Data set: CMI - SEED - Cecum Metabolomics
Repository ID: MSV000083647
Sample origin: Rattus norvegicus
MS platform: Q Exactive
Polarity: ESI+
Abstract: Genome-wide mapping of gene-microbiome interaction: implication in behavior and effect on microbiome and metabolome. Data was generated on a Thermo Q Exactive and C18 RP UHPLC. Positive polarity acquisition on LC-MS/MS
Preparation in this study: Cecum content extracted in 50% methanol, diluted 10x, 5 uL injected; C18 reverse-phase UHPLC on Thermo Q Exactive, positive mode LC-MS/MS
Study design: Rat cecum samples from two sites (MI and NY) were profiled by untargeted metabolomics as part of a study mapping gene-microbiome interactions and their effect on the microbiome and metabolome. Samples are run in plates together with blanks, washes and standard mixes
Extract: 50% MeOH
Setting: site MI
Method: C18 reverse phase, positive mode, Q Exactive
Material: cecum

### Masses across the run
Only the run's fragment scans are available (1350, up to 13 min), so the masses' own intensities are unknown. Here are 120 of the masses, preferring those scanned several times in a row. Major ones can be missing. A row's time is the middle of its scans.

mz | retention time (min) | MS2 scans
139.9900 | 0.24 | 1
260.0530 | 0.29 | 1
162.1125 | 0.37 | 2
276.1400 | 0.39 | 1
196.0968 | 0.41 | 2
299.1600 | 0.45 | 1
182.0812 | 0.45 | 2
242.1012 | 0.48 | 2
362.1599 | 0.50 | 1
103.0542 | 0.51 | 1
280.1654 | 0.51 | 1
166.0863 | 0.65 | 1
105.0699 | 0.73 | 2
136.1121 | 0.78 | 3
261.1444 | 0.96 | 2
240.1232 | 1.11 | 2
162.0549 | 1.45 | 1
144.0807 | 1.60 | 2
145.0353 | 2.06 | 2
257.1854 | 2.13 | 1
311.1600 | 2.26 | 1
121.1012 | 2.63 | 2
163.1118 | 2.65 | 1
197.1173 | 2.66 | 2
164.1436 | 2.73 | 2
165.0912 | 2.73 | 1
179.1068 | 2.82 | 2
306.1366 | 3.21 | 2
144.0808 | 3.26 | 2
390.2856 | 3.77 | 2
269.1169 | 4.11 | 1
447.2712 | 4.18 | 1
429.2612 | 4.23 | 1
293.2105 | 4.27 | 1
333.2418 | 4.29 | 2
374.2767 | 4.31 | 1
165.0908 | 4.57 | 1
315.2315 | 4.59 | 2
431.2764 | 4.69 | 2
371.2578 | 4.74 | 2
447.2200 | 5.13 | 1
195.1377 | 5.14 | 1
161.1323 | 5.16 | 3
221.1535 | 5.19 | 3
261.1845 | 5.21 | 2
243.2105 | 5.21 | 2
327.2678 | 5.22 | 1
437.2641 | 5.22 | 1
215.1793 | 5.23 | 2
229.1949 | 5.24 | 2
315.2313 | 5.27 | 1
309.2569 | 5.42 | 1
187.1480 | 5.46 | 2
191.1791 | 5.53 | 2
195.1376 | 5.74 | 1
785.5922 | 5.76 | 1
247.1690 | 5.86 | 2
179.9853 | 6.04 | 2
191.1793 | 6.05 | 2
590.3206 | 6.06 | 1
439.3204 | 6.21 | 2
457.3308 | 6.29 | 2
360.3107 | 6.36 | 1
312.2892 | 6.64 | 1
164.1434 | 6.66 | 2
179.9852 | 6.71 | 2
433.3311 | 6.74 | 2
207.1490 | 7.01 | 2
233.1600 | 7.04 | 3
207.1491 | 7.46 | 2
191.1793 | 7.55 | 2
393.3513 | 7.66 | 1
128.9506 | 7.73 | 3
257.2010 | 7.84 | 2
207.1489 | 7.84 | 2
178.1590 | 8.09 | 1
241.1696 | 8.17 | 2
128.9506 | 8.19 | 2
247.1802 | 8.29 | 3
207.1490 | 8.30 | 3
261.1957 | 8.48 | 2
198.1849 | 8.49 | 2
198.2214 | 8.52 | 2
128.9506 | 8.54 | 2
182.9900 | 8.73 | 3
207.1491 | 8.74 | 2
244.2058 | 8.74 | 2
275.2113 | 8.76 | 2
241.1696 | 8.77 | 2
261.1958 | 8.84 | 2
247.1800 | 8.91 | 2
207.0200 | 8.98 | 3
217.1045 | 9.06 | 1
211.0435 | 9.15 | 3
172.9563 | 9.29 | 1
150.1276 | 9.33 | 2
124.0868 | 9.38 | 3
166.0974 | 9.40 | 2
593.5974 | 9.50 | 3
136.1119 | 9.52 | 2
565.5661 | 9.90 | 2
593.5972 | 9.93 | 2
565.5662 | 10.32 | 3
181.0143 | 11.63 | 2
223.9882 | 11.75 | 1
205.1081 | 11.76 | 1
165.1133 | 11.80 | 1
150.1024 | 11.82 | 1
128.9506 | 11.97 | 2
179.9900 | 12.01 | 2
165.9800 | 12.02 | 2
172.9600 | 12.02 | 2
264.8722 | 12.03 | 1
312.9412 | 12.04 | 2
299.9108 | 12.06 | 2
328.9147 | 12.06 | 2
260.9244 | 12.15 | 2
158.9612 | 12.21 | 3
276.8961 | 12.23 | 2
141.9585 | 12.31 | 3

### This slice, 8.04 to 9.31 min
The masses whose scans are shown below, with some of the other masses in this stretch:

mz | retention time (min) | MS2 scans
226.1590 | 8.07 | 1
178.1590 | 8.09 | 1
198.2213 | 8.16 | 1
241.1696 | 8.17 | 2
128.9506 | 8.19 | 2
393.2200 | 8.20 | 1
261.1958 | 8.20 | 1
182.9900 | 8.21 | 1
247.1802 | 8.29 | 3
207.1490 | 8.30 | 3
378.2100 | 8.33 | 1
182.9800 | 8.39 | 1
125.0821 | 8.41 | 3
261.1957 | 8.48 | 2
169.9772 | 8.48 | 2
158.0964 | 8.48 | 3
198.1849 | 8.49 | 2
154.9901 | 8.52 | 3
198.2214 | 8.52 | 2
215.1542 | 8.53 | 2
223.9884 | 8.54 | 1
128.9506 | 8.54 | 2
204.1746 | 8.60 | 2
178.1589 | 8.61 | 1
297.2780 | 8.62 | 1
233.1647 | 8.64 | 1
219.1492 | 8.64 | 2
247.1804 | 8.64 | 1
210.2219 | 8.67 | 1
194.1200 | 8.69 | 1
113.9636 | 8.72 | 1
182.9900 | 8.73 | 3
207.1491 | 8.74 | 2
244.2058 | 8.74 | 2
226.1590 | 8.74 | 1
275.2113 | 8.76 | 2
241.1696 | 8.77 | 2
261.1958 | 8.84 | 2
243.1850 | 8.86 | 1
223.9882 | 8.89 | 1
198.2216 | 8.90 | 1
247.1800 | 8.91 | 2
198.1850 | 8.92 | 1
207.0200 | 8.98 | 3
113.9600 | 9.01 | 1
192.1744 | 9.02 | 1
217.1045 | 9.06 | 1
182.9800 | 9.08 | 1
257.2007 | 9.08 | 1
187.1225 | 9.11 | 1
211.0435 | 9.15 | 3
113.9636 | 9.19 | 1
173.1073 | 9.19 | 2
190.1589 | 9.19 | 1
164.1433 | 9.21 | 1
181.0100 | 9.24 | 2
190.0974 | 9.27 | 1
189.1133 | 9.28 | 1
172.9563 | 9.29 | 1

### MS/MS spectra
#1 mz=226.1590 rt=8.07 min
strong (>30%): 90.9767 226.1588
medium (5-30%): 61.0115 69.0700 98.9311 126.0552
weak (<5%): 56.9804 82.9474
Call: Small ions: 69.0700 C5H9+.

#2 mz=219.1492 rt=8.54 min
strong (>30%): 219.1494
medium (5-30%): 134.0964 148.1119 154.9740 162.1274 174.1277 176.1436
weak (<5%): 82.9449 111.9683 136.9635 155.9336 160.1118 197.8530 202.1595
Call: Likely formula C13H18N2O ([M+H]+, ion C13H19N2O+). Confidence 0.85.
Peaks:
134.0964 = C9H12N+ (C4H7NO lost)
148.1119 = C10H14N+ (C3H5NO lost)
160.1118 = C11H14N+ (C2H5NO lost)
162.1274 = C11H16N+ (C2H3NO lost)
174.1277 = C12H16N+ (CH3NO lost)
176.1436 = C12H18N+ (HNCO lost)
219.1494 = C13H19N2O+ precursor

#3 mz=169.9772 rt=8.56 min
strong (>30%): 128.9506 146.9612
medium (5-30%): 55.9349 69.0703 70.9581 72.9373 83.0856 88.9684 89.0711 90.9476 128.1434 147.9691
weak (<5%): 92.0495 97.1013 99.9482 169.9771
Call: Reads as inorganic or metal-containing ion. Confidence 0.80.

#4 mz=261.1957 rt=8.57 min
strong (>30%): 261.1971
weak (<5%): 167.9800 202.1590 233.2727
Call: Likely formula C16H24N2O ([M+H]+, ion C16H25N2O+).

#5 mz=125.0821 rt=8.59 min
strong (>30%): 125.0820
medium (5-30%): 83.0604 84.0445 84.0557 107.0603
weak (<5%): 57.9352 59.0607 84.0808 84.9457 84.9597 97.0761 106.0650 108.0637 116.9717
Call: Tentative composition C5H9N4+.

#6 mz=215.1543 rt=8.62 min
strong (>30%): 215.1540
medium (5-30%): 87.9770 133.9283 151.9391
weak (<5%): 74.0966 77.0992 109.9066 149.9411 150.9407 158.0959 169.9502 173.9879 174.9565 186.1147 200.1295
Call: Reads as inorganic or metal-containing ion. Confidence 0.80.

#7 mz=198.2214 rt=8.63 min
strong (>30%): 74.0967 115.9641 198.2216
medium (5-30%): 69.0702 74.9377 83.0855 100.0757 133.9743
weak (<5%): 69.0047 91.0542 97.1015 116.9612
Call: Likely formula C13H27N ([M+H]+, ion C13H28N+).

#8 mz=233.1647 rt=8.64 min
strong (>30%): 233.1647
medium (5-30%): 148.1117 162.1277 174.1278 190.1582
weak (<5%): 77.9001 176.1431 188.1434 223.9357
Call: Likely formula C14H20N2O ([M+H]+, ion C14H21N2O+). Confidence 0.80.
Peaks:
148.1117 = C10H14N+ (C4H7NO lost)
162.1277 = C11H16N+ (C3H5NO lost)
174.1278 = C12H16N+ (C2H5NO lost)
176.1431 = C12H18N+ (C2H3NO lost)
188.1434 = C13H18N+ (CH3NO lost)
190.1582 = C13H20N+ (HNCO lost)
233.1647 = C14H21N2O+ precursor

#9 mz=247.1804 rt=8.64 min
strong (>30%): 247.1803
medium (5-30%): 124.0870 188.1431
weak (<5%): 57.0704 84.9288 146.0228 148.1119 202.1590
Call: Tentative composition C15H23N2O+. This scan alone may not settle the call.

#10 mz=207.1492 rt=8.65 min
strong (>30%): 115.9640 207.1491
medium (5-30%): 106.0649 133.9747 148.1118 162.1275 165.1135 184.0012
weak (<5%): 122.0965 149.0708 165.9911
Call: Small ions: 165.1135 C8H13N4+, 162.1275 C11H16N+, 148.1118 C10H14N+, 106.0649 C7H8N+.

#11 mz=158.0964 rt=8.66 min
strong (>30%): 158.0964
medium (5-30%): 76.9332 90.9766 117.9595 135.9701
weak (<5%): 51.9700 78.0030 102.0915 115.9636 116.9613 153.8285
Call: Reads as inorganic or metal-containing ion. This scan alone may not settle the call. Confidence 0.78.

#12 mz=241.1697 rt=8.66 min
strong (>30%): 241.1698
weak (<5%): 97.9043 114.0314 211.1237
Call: Tentative composition C16H21N2+.

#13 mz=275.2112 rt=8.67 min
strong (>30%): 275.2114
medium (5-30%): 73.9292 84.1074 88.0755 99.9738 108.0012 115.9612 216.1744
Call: Likely formula C17H26N2O ([M+H]+, ion C17H27N2O+).

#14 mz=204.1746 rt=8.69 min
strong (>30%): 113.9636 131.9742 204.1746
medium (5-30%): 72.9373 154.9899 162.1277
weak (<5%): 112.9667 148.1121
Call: Tentative composition C14H22N+. This spectrum alone may not be enough to confirm it. Much of the strong signal is not assigned to this ion.

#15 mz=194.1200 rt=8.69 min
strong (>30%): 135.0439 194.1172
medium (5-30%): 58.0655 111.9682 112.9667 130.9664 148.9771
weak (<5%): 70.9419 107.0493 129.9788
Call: Likely formula C11H15NO2 ([M+H]+, ion C11H16NO2+). Confidence 0.88.
Peaks:
58.0655 = C3H8N+ (C8H8O2 lost)
107.0493 = C7H7O+ (C4H9NO lost)
135.0439 = C8H7O2+ (C3H9N lost)
194.1172 = C11H16NO2+ precursor
Candidates for C11H15NO2 [M+H]+, with the chance of each:
Butyl 4-aminobenzoate, CCCCOC(=O)c1ccc(N)cc1: 7%
CNC(C)Cc1cccc(C(=O)O)c1 (in silico): 3%
1,3-Benzodioxolylbutanamine, CCC(N)Cc1ccc2c(c1)OCO2: 3%
not listed: 87%

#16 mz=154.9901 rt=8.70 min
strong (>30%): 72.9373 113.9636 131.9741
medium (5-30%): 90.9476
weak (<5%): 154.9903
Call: Reads as inorganic or metal-containing ion. Confidence 0.80.

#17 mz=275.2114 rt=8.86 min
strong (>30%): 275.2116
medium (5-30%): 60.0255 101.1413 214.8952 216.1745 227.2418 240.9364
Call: Likely formula C17H26N2O ([M+H]+, ion C17H27N2O+).

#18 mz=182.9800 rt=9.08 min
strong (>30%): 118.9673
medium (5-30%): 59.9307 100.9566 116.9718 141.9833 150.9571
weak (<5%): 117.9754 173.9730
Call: Reads as inorganic or metal-containing ion. Confidence 0.80.

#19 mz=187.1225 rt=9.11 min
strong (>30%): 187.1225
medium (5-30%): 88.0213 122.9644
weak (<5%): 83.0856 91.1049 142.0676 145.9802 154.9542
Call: Tentative composition C12H15N2+. Another ion of the same compound would help confirm this.

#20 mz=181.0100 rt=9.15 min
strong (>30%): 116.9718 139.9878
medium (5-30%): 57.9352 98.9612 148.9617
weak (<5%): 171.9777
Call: Reads as inorganic or metal-containing ion. Confidence 0.80.

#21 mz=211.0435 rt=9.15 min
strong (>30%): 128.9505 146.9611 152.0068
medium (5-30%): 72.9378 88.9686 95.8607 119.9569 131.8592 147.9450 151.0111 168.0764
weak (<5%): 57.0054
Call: Reads as inorganic or metal-containing ion. Confidence 0.80.

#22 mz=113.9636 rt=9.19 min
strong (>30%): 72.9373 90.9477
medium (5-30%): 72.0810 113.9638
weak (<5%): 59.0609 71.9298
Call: Reads as iron adduct ion (FeC2H4NO+). Confidence 0.97.

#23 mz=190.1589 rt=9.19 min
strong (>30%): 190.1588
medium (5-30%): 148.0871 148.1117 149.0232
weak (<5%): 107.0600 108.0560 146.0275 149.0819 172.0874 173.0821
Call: The ion is C13H20N+. This scan alone may not settle the call.

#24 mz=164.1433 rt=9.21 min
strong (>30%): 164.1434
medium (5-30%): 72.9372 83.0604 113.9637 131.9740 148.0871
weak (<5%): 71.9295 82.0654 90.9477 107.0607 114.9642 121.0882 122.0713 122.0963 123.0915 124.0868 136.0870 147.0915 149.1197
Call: Reads as inorganic or metal-containing ion. This scan alone may not settle the call. Confidence 0.78.

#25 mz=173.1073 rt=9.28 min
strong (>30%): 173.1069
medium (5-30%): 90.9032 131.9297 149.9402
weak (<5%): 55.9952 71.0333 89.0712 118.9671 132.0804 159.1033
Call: Reads as inorganic or metal-containing ion. Confidence 0.80.

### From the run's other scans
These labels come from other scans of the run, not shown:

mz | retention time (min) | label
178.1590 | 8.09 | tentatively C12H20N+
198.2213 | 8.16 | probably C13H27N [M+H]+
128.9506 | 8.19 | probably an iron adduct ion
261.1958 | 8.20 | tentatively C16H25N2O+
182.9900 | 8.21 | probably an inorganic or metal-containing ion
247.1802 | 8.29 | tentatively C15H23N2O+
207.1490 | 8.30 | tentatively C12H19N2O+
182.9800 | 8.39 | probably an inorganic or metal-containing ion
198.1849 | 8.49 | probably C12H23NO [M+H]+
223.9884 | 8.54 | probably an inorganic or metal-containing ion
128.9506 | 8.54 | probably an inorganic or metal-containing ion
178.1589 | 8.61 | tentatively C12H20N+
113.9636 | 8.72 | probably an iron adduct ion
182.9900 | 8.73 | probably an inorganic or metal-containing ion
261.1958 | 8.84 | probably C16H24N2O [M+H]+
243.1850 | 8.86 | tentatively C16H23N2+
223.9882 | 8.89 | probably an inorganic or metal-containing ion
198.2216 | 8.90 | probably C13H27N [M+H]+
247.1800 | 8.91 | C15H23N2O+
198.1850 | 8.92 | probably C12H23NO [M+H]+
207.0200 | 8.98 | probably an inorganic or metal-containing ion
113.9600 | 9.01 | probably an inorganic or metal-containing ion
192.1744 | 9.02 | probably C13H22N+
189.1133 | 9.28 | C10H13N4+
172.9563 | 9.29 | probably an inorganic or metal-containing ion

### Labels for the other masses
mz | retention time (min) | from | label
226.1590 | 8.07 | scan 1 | unknown
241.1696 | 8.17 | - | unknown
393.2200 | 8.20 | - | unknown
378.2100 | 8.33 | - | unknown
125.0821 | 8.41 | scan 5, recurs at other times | tentatively C5H9N4+ (perhaps background, or a peak's tail)
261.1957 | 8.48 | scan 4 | probably C16H24N2O [M+H]+
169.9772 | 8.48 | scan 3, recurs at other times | probably an inorganic or metal-containing ion (perhaps background, or a peak's tail)
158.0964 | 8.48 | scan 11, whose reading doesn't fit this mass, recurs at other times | unknown (perhaps background, or a peak's tail)
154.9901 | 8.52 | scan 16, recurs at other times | probably an inorganic or metal-containing ion (perhaps background, or a peak's tail)
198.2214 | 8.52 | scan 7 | probably C13H27N [M+H]+
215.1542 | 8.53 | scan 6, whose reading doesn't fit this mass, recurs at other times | unknown (perhaps background, or a peak's tail)
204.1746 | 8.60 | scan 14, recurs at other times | tentatively C14H22N+ (the spectrum may be mixed) (perhaps background, or a peak's tail)
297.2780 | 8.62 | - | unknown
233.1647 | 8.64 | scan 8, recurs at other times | probably C14H20N2O [M+H]+ (perhaps background, or a peak's tail)
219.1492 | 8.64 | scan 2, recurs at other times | probably C13H18N2O [M+H]+ (perhaps background, or a peak's tail)
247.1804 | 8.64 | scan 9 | tentatively C15H23N2O+
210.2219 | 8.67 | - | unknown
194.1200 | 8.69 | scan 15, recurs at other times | probably C11H15NO2 [M+H]+ (perhaps background, or a peak's tail)
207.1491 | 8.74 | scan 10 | unknown
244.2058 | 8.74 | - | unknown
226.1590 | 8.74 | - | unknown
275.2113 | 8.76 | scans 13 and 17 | probably C17H26N2O [M+H]+
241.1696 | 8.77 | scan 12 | tentatively C16H21N2+
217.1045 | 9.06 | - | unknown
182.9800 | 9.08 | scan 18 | probably an inorganic or metal-containing ion
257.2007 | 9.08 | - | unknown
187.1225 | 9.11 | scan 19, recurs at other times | tentatively C12H15N2+ (perhaps background, or a peak's tail)
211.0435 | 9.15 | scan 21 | probably an inorganic or metal-containing ion
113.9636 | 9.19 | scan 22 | probably an iron adduct ion
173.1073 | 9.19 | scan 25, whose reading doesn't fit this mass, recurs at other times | unknown (perhaps background, or a peak's tail)
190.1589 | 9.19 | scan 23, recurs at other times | probably C13H20N+ (perhaps background, or a peak's tail)
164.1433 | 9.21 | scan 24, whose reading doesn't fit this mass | unknown
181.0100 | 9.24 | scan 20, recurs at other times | probably an inorganic or metal-containing ion (perhaps background, or a peak's tail)
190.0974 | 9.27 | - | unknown